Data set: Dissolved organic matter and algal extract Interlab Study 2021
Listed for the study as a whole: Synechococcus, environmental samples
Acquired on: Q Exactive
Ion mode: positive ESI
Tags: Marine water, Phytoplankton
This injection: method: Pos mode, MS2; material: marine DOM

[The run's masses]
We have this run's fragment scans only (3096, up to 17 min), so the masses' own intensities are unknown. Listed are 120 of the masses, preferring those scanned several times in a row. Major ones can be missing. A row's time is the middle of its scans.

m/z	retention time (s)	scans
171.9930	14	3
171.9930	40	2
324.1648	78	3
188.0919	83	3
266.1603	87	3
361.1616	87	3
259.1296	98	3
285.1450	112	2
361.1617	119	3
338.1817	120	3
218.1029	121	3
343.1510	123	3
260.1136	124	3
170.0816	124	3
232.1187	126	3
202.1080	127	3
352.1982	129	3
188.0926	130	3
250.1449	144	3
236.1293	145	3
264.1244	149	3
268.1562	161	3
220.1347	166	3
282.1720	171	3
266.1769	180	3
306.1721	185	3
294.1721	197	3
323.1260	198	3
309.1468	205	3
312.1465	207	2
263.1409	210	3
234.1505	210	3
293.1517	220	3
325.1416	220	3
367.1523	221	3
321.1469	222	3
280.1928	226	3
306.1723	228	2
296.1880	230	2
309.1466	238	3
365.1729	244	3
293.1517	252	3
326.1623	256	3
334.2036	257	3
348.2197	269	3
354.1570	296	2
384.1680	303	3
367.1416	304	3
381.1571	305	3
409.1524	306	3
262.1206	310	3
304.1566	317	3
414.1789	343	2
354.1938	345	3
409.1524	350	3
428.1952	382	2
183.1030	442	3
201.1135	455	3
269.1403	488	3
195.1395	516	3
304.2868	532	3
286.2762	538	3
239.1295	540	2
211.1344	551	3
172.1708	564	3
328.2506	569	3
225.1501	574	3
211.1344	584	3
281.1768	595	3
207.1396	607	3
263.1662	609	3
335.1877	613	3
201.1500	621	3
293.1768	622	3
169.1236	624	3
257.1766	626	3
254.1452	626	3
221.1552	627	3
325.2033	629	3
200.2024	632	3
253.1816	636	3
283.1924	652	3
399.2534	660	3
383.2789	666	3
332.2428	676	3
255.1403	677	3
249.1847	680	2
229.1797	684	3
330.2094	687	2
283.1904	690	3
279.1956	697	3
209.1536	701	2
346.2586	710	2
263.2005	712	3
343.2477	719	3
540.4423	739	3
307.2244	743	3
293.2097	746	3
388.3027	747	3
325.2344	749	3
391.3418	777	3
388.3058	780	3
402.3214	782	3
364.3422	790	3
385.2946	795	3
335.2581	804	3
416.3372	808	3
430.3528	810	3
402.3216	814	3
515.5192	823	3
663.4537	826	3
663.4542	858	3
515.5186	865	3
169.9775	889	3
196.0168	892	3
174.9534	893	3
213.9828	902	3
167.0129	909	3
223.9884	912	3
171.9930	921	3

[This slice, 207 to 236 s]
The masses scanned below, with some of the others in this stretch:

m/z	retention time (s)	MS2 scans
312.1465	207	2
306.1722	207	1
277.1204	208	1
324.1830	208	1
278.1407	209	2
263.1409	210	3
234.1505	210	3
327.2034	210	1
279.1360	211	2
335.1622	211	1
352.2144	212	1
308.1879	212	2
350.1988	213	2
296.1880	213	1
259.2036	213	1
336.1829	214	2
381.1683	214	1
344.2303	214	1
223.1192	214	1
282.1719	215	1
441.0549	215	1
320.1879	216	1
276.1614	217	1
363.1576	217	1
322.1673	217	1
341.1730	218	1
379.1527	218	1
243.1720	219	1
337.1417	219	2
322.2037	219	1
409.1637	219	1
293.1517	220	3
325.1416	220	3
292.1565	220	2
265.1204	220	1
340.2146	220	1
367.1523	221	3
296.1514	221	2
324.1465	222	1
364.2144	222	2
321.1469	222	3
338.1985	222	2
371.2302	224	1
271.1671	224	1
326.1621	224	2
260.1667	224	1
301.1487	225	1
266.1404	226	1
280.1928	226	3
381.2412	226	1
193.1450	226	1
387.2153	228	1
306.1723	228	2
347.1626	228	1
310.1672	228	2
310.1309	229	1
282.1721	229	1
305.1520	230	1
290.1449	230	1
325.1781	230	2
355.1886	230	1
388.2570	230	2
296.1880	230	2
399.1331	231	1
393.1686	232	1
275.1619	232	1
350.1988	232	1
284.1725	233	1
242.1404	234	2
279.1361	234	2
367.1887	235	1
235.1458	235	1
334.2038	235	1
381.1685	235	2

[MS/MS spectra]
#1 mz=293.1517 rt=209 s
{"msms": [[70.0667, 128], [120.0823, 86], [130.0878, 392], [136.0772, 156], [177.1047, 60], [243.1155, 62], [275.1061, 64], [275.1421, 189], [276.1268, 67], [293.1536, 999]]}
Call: Ion formula C15H21N2O4+; adduct and structure open.
Assigned peaks: 293.1536 C15H21N2O4+ (precursor); 276.1268 C15H18NO4+; 275.1421 C15H19N2O3+; 243.1155 C14H15N2O2+; 177.1047 C10H13N2O+; 136.0772 C8H10NO+; 130.0878 C6H12NO2+; 120.0823 C8H10N+; 70.0667 C4H8N+

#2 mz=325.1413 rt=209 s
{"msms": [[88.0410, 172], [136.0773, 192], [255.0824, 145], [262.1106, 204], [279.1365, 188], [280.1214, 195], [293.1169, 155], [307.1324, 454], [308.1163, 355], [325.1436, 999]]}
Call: Ion C15H21N2O6+, likely [M+H]+ of C15H20N2O6; structure open.
Possible structures for C15H20N2O6 [M+H]+ (probability): COc1ccc(CC(NC(=O)CCC(N)C(=O)O)C(=O)O)cc1 (in silico): 0.07; COc1ccc(CC(NC(CCC(N)=O)C(=O)O)C(=O)O)cc1 (in silico): 0.05; COC(=O)C(Cc1ccc(O)cc1)NC(=O)CCC(N)C(=O)O (in silico): 0.03; not listed: 0.85
Assigned peaks: 325.1436 C15H21N2O6+ (precursor); 308.1163 C15H18NO6+; 307.1324 C15H19N2O5+; 293.1169 C14H17N2O5+; 280.1214 C14H18NO5+; 279.1365 C14H19N2O4+; 262.1106 C14H16NO4+; 136.0773 C8H10NO+; 88.0410 C3H6NO2+

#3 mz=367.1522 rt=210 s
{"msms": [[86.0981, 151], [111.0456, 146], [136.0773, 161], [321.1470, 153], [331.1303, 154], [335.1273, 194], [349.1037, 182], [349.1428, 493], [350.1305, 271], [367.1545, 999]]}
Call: Ion C17H23N2O7+, likely [M+H]+ of C17H22N2O7; structure open. A better scan would help confirm this.
Assigned peaks: 367.1545 C17H23N2O7+ (precursor); 349.1428 C17H21N2O6+; 335.1273 C16H19N2O6+; 321.1470 C16H21N2O5+; 136.0773 C8H10NO+; 111.0456 C6H7O2+; 86.0981 C5H12N+

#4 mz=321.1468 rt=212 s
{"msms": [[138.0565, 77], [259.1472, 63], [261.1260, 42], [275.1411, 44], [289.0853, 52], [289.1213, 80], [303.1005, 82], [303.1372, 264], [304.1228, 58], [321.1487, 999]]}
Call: Ion formula C16H21N2O5+; adduct and structure open.
Assigned peaks: 321.1487 C16H21N2O5+ (precursor); 304.1228 C16H18NO5+; 303.1372 C16H19N2O4+; 289.1213 C15H17N2O4+; 275.1411 C15H19N2O3+; 261.1260 C14H17N2O3+; 259.1472 C15H19N2O2+; 138.0565 C7H8NO2+

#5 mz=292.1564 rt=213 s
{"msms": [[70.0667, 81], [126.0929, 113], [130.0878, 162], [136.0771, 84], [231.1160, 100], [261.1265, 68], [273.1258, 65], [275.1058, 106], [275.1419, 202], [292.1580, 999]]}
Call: Tentative composition C16H22NO4+. The call may need more than this one scan.
Assigned peaks: 292.1580 C16H22NO4+ (precursor); 136.0771 C8H10NO+; 130.0878 C6H12NO2+; 126.0929 C7H12NO+; 70.0667 C4H8N+

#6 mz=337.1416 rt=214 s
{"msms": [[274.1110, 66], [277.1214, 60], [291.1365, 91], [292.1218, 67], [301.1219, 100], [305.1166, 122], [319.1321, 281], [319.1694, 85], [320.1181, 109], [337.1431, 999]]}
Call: Ion C16H21N2O6+, likely [M+H]+ of C16H20N2O6; structure open.
Assigned peaks: 337.1431 C16H21N2O6+ (precursor); 319.1321 C16H19N2O5+; 305.1166 C15H17N2O5+; 301.1219 C16H17N2O4+; 292.1218 C15H18NO5+; 291.1365 C15H19N2O4+; 277.1214 C14H17N2O4+; 274.1110 C15H16NO4+

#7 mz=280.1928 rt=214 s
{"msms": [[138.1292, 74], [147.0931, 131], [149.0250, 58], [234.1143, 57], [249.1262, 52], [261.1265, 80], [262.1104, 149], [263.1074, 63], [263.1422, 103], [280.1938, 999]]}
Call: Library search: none. No confident formula. Low-mass fragments fit 138.1292 C9H16N+.

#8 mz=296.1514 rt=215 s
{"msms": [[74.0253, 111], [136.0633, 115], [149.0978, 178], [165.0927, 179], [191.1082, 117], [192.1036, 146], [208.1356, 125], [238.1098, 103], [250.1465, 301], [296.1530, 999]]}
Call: Ion C15H22NO5+, likely [M+H]+ of C15H21NO5; structure open. Likely class: Carboxylic acids and derivatives.
Assigned peaks: 296.1530 C15H22NO5+ (precursor); 250.1465 C14H20NO3+; 238.1098 C12H16NO4+; 208.1356 C12H18NO2+; 192.1036 C11H14NO2+; 191.1082 C12H15O2+; 165.0927 C10H13O2+; 149.0978 C10H13O+; 74.0253 C2H4NO2+

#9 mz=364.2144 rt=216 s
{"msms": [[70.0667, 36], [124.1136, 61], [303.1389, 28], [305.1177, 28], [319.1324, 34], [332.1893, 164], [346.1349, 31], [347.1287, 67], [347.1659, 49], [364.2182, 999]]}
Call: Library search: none. No confident formula. Neutral losses: CH4O to 332.1893. Low-mass fragments fit 124.1136 C8H14N+.

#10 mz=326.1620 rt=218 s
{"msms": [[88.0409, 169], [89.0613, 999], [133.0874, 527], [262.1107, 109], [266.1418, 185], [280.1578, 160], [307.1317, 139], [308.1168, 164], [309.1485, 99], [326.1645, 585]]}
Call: Ion C16H24NO6+, likely [M+H]+ of C16H23NO6; structure open. Likely class: Carboxylic acids and derivatives.
Assigned peaks: 326.1645 C16H24NO6+ (precursor); 280.1578 C15H22NO4+; 266.1418 C14H20NO4+; 262.1107 C14H16NO4+; 89.0613 C4H9O2+; 88.0409 C3H6NO2+

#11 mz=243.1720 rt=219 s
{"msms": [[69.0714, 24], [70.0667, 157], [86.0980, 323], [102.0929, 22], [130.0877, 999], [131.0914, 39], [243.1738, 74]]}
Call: Ion C12H23N2O3+, likely [M+H]+ of C12H22N2O3; structure open. Likely class: Carboxylic acids and derivatives.
Assigned peaks: 243.1738 C12H23N2O3+ (precursor); 130.0877 C6H12NO2+; 86.0980 C5H12N+; 70.0667 C4H8N+

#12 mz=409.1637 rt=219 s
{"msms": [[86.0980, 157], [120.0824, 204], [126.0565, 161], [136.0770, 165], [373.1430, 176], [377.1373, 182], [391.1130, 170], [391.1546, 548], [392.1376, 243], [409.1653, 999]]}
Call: Level 4: C19H24N2O8 | [M+H]+.
Assigned peaks: 409.1653 C19H25N2O8+ (precursor); 392.1376 C19H22NO8+; 391.1546 C19H23N2O7+; 377.1373 C18H21N2O7+; 373.1430 C19H21N2O6+; 136.0770 C8H10NO+; 126.0565 C6H8NO2+; 120.0824 C8H10N+; 86.0980 C5H12N+

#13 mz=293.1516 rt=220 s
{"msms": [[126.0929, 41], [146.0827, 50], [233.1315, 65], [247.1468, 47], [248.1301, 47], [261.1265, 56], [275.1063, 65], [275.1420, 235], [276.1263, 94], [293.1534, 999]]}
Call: Ion formula C15H21N2O4+; adduct and structure open.
Assigned peaks: 293.1534 C15H21N2O4+ (precursor); 276.1263 C15H18NO4+; 275.1420 C15H19N2O3+; 261.1265 C14H17N2O3+; 248.1301 C14H18NO3+; 247.1468 C14H19N2O2+; 233.1315 C13H17N2O2+; 146.0827 C6H12NO3+; 126.0929 C7H12NO+

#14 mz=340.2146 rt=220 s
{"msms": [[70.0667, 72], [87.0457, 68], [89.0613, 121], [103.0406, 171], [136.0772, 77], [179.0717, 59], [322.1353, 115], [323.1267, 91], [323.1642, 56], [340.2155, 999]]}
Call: Ion formula C18H30NO5+; adduct and structure open.
Assigned peaks: 340.2155 C18H30NO5+ (precursor); 179.0717 C10H11O3+; 136.0772 C8H10NO+; 103.0406 C4H7O3+; 87.0457 C4H7O2+; 70.0667 C4H8N+

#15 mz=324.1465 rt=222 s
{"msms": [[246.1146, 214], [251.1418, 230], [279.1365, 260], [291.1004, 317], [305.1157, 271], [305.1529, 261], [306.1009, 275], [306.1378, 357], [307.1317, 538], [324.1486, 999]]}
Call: Tentative composition C16H22NO6+. Another ion of the same compound would help confirm this.
Assigned peaks: 324.1486 C16H22NO6+ (precursor); 306.1378 C16H20NO5+; 246.1146 C14H16NO3+

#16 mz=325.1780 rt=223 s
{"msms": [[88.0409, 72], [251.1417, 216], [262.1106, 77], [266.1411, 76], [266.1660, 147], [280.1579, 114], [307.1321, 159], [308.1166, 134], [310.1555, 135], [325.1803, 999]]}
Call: Tentative composition C16H25N2O5+.
Assigned peaks: 325.1803 C16H25N2O5+ (precursor); 310.1555 C15H22N2O5+•; 280.1579 C15H22NO4+; 266.1660 C14H22N2O3+•; 266.1411 C14H20NO4+; 262.1106 C14H16NO4+; 251.1417 C13H19N2O3+; 88.0409 C3H6NO2+

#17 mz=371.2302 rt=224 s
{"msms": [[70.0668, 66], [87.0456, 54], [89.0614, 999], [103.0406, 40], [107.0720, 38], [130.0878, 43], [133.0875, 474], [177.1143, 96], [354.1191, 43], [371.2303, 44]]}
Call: Tentatively Octaethylene glycol, OCCOCCOCCOCCOCCOCCOCCOCCO (C16H34O9, [M+H]+). Another ion of the same compound would help confirm this.
Assigned peaks: 371.2303 C16H35O9+ (precursor); 177.1143 C8H17O4+; 89.0614 C4H9O2+; 87.0456 C4H7O2+

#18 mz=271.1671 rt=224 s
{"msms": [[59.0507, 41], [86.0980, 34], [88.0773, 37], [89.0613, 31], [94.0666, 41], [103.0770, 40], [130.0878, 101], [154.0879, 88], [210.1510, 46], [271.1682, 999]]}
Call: Tentative composition C13H23N2O4+.
Assigned peaks: 271.1682 C13H23N2O4+ (precursor); 210.1510 C12H20NO2+; 154.0879 C8H12NO2+; 130.0878 C6H12NO2+; 103.0770 C5H11O2+; 94.0666 C6H8N+; 89.0613 C4H9O2+; 88.0773 C4H10NO+; 86.0980 C5H12N+; 59.0507 C3H7O+

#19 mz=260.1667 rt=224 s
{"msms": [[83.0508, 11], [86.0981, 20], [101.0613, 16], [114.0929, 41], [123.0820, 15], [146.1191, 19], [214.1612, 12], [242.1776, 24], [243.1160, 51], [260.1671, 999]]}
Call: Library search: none. No confident formula. Neutral losses: CH2O2 to 214.1612. Low-mass fragments fit 114.0929 C6H12NO+, 101.0613 C5H9O2+, 86.0981 C5H12N+, 83.0508 C5H7O+. Often a marker: 86.0981 (leucine or isoleucine immonium); isomers are possible.

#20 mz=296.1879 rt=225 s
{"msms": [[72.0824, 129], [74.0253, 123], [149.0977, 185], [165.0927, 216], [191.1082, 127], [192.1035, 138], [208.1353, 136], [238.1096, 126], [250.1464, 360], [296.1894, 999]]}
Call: Ion formula C16H26NO4+; adduct and structure open.
Assigned peaks: 296.1894 C16H26NO4+ (precursor); 250.1464 C14H20NO3+; 238.1096 C12H16NO4+; 208.1353 C12H18NO2+; 192.1035 C11H14NO2+; 191.1082 C12H15O2+; 165.0927 C10H13O2+; 149.0977 C10H13O+; 74.0253 C2H4NO2+; 72.0824 C4H10N+

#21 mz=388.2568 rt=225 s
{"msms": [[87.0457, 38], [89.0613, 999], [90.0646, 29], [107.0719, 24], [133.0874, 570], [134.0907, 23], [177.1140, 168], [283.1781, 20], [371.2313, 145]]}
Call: Likely Octaethylene glycol, OCCOCCOCCOCCOCCOCCOCCOCCO (C16H34O9, [M+NH4]+). Likely class: Organooxygen compounds.
Possible structures for C16H34O9 [M+NH4]+ (probability): Octaethylene glycol, OCCOCCOCCOCCOCCOCCOCCOCCO: 0.90; not listed: 0.10
Assigned peaks: 371.2313 C16H35O9+; 177.1140 C8H17O4+ from *CCOCCOCCOCCO; 89.0613 C4H9O2+ from *CCOCCO

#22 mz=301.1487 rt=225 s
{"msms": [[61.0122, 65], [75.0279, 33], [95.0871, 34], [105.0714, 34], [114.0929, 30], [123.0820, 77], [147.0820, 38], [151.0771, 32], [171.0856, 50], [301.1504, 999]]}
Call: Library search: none. No confident formula. Low-mass fragments fit 114.0929 C6H12NO+, 105.0714 C8H9+, 95.0871 C7H11+.

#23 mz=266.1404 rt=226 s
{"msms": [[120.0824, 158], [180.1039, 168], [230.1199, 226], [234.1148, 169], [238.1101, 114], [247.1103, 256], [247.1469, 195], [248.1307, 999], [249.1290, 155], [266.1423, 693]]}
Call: Ion formula C14H20NO4+; adduct and structure open.
Assigned peaks: 266.1423 C14H20NO4+ (precursor); 248.1307 C14H18NO3+; 238.1101 C12H16NO4+; 234.1148 C13H16NO3+; 230.1199 C14H16NO2+; 180.1039 C10H14NO2+; 120.0824 C8H10N+

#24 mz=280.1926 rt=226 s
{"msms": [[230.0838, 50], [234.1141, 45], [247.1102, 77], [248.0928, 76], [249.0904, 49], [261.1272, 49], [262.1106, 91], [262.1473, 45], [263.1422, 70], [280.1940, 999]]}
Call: Tentative composition C16H26NO3+. The call may need more than this one scan.

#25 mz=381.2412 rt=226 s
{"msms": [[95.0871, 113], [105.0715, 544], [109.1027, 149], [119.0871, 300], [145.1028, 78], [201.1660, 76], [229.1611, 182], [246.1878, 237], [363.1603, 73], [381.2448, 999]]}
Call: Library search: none. Tentative formulas, best first: C20H33N2O5+ 0.48. Low-mass fragments fit 119.0871 C9H11+, 109.1027 C8H13+, 105.0715 C8H9+, 95.0871 C7H11+.

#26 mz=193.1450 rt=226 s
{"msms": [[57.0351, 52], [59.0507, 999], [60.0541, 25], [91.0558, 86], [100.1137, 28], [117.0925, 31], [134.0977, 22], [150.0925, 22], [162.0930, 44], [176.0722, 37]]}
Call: Ion C9H21O4+, likely [M+H]+ of C9H20O4; structure open. Likely class: Organooxygen compounds. A better scan would help confirm this.
Assigned peaks: 91.0558 C7H7+; 59.0507 C3H7O+; 57.0351 C3H5O+

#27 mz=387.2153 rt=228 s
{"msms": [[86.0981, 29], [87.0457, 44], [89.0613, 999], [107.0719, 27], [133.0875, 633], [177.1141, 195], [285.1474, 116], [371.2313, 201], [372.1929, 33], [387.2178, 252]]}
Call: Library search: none. Tentative formulas, best first: C18H31N2O7+ 0.26. Low-mass fragments fit 89.0613 C4H9O2+. Often a marker: 89.0613 (polyethylene glycol unit); isomers are possible.

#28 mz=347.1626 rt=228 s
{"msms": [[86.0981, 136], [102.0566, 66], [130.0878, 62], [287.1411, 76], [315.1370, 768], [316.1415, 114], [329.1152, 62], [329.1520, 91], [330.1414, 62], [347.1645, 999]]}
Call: Ion C18H23N2O5+, likely [M+H]+ of C18H22N2O5; structure open.
Assigned peaks: 347.1645 C18H23N2O5+ (precursor); 329.1520 C18H21N2O4+; 315.1370 C17H19N2O4+; 287.1411 C16H19N2O3+; 130.0878 C6H12NO2+; 102.0566 C4H8NO2+; 86.0981 C5H12N+

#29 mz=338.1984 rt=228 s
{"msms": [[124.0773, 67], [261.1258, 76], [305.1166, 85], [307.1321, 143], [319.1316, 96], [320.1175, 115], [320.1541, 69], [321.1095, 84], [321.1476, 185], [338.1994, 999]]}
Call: Tentative composition C18H28NO5+. The call may need more than this one scan.

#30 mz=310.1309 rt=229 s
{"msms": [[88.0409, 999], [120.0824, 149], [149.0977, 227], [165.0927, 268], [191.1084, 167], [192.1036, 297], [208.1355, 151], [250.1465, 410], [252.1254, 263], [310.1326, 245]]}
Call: Ion formula C15H20NO6+; adduct and structure open.
Assigned peaks: 310.1326 C15H20NO6+ (precursor); 252.1254 C13H18NO4+; 208.1355 C12H18NO2+; 192.1036 C11H14NO2+; 191.1084 C12H15O2+; 165.0927 C10H13O2+; 149.0977 C10H13O+; 120.0824 C8H10N+; 88.0409 C3H6NO2+

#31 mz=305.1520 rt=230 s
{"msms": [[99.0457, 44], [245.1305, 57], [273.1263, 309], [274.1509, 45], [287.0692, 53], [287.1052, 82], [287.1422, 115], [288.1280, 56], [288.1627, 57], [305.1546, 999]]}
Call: Ion formula C16H21N2O4+; adduct and structure open.
Assigned peaks: 305.1546 C16H21N2O4+ (precursor); 287.1422 C16H19N2O3+; 273.1263 C15H17N2O3+; 245.1305 C14H17N2O2+; 99.0457 C5H7O2+

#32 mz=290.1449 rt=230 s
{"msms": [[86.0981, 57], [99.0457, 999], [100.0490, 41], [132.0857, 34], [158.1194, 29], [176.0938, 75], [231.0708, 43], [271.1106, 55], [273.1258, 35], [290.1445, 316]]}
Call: Tentative composition C13H24NO4S+. A better scan would help confirm this.
Assigned peaks: 290.1445 C13H24NO4S+ (precursor); 231.0708 C10H15O4S+; 176.0938 C7H14NO4+; 99.0457 C5H7O2+; 86.0981 C5H12N+

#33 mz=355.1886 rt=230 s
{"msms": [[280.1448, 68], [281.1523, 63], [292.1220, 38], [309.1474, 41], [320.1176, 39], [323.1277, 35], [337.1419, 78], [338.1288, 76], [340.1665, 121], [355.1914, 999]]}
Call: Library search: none. No confident formula. Neutral losses: C2H6O to 309.1474.

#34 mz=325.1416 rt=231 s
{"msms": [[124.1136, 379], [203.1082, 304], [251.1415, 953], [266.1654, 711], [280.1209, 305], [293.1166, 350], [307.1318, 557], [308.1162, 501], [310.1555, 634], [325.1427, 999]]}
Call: Tentative composition C15H21N2O6+.
Assigned peaks: 325.1427 C15H21N2O6+ (precursor); 308.1162 C15H18NO6+; 307.1318 C15H19N2O5+; 293.1166 C14H17N2O5+; 280.1209 C14H18NO5+; 251.1415 C13H19N2O3+; 203.1082 C13H15O2+; 124.1136 C8H14N+

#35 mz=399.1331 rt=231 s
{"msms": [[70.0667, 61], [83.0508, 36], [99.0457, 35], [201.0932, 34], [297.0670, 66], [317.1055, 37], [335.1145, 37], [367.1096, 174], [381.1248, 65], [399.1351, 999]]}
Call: Reads as metal adduct ion.

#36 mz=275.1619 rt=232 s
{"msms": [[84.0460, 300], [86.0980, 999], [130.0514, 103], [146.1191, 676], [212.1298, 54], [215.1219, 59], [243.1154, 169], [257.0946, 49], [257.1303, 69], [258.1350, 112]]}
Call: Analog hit: gamma-Glutamylleucine | CC(C)CC(NC(=O)CCC(N)C(=O)O)C(=O)O | [M+H]+ | delta +14.0157 | +CH2. Likely C12H22N2O5, observed as [M+H]+. Probably one more CH2 (methylated form or homolog); the site is not known. The formula is firmer than the structure.
Assigned peaks: 212.1298 C11H18NO3+; 146.1191 C7H16NO2+; 130.0514 C5H8NO3+; 86.0980 C5H12N+; 84.0460 C4H6NO+

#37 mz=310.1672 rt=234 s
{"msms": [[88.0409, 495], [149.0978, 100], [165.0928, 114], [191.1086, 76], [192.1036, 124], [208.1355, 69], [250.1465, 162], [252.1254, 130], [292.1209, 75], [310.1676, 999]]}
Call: Ion formula C16H24NO5+; adduct and structure open.
Assigned peaks: 310.1676 C16H24NO5+ (precursor); 252.1254 C13H18NO4+; 250.1465 C14H20NO3+; 208.1355 C12H18NO2+; 192.1036 C11H14NO2+; 191.1086 C12H15O2+; 165.0928 C10H13O2+; 149.0978 C10H13O+; 88.0409 C3H6NO2+

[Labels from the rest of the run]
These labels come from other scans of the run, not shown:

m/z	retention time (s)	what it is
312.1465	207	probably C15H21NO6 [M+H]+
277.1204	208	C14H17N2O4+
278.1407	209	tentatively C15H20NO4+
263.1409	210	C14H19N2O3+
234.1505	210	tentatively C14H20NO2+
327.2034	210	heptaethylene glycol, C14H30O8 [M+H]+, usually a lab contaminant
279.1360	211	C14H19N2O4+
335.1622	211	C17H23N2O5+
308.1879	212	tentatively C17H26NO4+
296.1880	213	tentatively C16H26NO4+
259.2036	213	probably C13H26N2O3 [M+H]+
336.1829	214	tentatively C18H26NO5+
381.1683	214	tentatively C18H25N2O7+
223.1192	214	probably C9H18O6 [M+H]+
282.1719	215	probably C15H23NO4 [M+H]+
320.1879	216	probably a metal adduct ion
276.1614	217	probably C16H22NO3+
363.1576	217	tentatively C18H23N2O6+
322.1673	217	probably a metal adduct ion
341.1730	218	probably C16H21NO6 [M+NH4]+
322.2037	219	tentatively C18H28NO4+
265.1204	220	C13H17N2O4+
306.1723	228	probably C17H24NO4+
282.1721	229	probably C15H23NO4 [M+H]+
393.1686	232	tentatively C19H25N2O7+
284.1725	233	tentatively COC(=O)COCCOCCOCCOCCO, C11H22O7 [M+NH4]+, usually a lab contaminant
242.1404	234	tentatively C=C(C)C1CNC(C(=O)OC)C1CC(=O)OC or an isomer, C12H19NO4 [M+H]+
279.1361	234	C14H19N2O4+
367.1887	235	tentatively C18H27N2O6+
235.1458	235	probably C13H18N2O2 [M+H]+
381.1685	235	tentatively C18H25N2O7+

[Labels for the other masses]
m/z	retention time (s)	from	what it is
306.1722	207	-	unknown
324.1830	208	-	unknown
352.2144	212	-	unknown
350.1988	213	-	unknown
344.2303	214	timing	probably [M+NH4]+ of the molecule that gives 327.2034 (heptaethylene glycol), usually a lab contaminant
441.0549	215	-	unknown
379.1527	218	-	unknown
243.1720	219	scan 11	probably C12H22N2O3 [M+H]+
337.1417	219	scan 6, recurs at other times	probably C16H20N2O6 [M+H]+ (perhaps background, or a peak's tail)
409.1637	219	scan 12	probably C19H24N2O8 [M+H]+
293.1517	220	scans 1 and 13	C15H21N2O4+
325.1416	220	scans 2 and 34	probably C15H20N2O6 [M+H]+
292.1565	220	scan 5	tentatively C16H22NO4+
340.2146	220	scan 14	C18H30NO5+
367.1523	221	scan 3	probably C17H22N2O7 [M+H]+
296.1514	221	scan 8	probably C15H21NO5 [M+H]+
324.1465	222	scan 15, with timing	probably [M+H]+ of the molecule that gives 341.1730 (C16H21NO6)
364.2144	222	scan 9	unknown
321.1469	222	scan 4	C16H21N2O5+
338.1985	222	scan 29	tentatively C18H28NO5+
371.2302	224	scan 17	tentatively Octaethylene glycol, C16H34O9 [M+H]+, usually a lab contaminant
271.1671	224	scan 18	tentatively C13H23N2O4+
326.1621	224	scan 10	probably C16H23NO6 [M+H]+
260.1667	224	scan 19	unknown
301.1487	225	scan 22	unknown
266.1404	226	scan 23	C14H20NO4+
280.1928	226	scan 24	tentatively C16H26NO3+
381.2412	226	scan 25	unknown
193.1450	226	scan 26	probably C9H20O4 [M+H]+
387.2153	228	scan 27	unknown
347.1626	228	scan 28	probably C18H22N2O5 [M+H]+
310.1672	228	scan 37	C16H24NO5+
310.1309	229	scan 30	C15H20NO6+
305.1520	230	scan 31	C16H21N2O4+
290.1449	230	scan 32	tentatively C13H24NO4S+
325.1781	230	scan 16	tentatively C16H25N2O5+
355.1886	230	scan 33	unknown
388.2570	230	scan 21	likely Octaethylene glycol, C16H34O9 [M+NH4]+, usually a lab contaminant
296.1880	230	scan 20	C16H26NO4+
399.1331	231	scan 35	probably a metal adduct ion
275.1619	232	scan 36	probably C12H22N2O5 [M+H]+
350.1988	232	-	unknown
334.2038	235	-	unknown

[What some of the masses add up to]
- At 210 s, 2 masses probably come from one molecule, heptaethylene glycol (C14H30O8), usually a lab contaminant: 327.2034 [M+H]+ and 344.2303 [M+NH4]+.
- At 218 s, 2 masses probably come from one molecule, C16H21NO6: 341.1730 [M+NH4]+ and 324.1465 [M+H]+.